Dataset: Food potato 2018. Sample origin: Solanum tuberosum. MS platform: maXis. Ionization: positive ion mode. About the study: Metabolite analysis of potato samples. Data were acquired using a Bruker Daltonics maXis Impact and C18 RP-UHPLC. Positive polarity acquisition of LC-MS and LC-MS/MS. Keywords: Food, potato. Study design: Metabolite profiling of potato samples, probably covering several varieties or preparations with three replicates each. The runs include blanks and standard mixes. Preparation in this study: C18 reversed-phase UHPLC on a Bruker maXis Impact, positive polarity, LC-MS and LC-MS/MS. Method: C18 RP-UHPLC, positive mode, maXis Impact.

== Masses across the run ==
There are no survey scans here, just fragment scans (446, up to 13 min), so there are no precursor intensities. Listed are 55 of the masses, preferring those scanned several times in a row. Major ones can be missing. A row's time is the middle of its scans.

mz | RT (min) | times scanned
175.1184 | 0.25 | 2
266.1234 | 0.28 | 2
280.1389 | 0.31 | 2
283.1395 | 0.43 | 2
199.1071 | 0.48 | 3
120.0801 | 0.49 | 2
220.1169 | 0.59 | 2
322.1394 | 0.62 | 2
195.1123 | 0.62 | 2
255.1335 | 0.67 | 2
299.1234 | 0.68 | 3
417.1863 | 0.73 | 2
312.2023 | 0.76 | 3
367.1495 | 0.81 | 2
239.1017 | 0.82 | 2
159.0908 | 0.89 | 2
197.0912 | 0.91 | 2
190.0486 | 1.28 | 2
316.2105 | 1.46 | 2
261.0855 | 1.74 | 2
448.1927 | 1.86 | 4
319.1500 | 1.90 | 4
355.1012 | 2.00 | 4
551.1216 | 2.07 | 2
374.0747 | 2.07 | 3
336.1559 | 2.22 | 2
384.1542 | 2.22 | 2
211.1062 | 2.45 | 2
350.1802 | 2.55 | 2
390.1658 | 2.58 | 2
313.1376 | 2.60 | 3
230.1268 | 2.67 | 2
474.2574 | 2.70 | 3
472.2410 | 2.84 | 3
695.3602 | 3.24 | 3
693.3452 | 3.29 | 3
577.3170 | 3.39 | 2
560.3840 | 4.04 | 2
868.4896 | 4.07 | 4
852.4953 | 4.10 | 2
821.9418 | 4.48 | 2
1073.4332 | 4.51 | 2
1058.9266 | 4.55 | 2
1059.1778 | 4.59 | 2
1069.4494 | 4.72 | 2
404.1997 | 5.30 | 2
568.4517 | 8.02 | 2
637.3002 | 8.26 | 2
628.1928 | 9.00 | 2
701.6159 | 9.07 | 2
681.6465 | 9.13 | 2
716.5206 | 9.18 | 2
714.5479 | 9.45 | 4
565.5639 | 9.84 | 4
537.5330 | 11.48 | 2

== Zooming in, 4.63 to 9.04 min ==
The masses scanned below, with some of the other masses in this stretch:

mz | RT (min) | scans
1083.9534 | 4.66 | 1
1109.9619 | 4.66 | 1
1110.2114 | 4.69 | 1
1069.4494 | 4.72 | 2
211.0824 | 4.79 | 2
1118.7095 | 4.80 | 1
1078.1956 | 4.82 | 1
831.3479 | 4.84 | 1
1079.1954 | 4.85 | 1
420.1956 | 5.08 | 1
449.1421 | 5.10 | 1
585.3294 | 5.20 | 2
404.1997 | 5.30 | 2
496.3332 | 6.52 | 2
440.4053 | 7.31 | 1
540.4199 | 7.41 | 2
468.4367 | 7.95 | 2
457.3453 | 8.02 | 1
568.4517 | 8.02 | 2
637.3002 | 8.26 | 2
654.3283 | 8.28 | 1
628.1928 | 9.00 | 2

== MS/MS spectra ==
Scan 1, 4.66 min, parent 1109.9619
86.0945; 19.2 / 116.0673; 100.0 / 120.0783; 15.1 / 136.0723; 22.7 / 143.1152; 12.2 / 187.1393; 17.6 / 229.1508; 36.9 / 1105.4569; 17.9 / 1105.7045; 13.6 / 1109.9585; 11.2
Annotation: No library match. No confident formula. By mass alone: 86.0945 C5H12N+.

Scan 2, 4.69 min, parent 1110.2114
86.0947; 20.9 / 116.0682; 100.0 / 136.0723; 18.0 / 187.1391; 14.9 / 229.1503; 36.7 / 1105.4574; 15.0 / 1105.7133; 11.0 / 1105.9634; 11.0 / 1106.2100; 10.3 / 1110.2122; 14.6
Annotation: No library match. No confident formula. By mass alone: 116.0682 C5H10NO2+, 86.0947 C5H12N+.

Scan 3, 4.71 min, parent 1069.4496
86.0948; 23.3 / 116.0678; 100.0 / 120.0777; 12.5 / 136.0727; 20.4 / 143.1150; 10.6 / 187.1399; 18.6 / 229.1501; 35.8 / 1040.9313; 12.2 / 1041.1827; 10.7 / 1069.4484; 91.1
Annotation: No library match. No confident formula. By mass alone: 86.0948 C5H12N+.

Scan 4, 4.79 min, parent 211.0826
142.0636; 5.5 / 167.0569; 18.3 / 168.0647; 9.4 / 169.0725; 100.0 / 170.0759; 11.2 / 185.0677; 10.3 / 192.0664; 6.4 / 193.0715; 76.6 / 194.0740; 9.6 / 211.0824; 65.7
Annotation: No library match. Tentative formulas, best first: C8H11N4O3+, score 0.55. The first would be C8H10N4O3 as [M+H]+. Losses from the precursor: H2O to 193.0715, C2H2O to 169.0725.

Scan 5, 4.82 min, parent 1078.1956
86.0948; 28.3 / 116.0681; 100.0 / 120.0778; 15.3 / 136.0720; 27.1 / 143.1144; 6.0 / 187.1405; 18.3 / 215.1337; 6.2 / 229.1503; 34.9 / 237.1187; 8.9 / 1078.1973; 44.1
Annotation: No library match. No confident formula. By mass alone: 86.0948 C5H12N+.

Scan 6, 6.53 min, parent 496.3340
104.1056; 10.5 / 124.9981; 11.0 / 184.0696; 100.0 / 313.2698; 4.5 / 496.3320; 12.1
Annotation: Best ion formula, uncertain: C24H51NO7P+. Another ion of the same compound would help confirm this.

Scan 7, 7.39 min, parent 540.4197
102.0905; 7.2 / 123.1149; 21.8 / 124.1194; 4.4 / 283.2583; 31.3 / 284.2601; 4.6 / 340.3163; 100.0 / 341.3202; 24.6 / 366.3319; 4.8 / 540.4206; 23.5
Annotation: C31H58NO6+; most likely C31H57NO6 as [M+H]+. No structure assigned. Estimated probability 0.81. Likely class: Fatty Acyls.
Peak formulas, by exact mass: 540.4206 C31H58NO6+ (precursor) | 366.3319 C23H44NO2+ | 340.3163 C21H42NO2+ | 123.1149 C9H15+ | 102.0905 C5H12NO+
Structure candidates for C31H57NO6 [M+H]+, most likely first: CCCCCCCCCCCCCCCC(=O)OCCN1C(C)(C)CC(OC(=O)CCC(=O)O)CC1(C)C (in silico) 23% | none of these 77%

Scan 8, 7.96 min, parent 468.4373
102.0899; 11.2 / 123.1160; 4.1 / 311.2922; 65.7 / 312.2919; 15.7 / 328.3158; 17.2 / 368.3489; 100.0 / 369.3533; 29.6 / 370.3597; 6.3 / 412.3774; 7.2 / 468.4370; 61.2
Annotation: [M+H]+ of C29H57NO3; a weak lead is CCCCCCCCCCCCCCCCCC(=O)OCCN1C(C)(C)CC(O)CC1(C)C or something close to it. Estimated probability 0.63. Likely class: Fatty Acyls.
Peak formulas, by exact mass: 468.4370 C29H58NO3+ (precursor) | 412.3774 C25H50NO3+ (loss of C4H8) | 368.3489 C23H46NO2+ | 328.3158 C20H42NO2+ | 311.2922 C20H39O2+ | 123.1160 C9H15+ | 102.0899 C5H12NO+

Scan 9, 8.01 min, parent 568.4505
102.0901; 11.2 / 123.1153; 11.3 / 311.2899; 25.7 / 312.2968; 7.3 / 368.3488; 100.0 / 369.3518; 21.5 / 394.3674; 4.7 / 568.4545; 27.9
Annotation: C33H62NO6+; most likely C33H61NO6 as [M+H]+. No structure assigned. Estimated probability 0.85.
Peak formulas, by exact mass: 568.4545 C33H62NO6+ (precursor) | 394.3674 C25H48NO2+ | 368.3488 C23H46NO2+ | 311.2899 C20H39O2+ | 123.1153 C9H15+ | 102.0901 C5H12NO+
Structure candidates for C33H61NO6 [M+H]+, most likely first: CCCCCCCCCCCCCCCCCC(=O)OCCN1C(C)(C)CC(OC(=O)CCC(=O)O)CC1(C)C (in silico) 21% | none of these 79%

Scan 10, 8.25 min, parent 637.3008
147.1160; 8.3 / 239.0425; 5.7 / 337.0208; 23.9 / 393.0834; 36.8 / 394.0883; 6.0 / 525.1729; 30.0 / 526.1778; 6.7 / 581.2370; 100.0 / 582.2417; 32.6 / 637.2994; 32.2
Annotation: Best ion formula, uncertain: C33H51O8P2+. Estimated probability 0.58.
Peak formulas, by exact mass: 637.2994 C33H51O8P2+ (precursor) | 581.2370 C29H43O8P2+ (loss of C4H8) | 525.1729 C25H35O8P2+ | 393.0834 C15H23O8P2+ | 239.0425 C4H17O7P2+ | 147.1160 C11H15+

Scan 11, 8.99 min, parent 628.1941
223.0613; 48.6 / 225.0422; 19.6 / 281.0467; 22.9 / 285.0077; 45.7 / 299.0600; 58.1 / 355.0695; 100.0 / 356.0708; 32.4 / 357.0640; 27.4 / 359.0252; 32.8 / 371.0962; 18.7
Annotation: Likely siloxane background ion. Estimated probability 0.95.

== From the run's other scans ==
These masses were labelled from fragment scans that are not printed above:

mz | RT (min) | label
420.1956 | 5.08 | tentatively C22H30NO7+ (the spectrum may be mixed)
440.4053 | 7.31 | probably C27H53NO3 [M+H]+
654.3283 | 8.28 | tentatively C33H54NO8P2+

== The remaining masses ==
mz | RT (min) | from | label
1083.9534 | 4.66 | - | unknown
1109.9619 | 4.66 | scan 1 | unknown
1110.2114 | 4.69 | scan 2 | unknown
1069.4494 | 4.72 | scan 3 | unknown
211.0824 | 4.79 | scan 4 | unknown
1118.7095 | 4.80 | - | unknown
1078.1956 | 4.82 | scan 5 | unknown
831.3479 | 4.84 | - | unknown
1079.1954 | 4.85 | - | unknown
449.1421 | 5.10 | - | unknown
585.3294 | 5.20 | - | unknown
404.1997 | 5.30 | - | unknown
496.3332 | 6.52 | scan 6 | tentatively C24H51NO7P+
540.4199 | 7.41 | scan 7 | probably C31H57NO6 [M+H]+
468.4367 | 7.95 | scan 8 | tentatively CCCCCCCCCCCCCCCCCC(=O)OCCN1C(C)(C)CC(O)CC1(C)C or an isomer, C29H57NO3 [M+H]+, usually a lab contaminant
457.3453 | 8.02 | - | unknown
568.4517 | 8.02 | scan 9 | probably C33H61NO6 [M+H]+
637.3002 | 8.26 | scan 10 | tentatively C33H51O8P2+
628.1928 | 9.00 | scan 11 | probably a siloxane background ion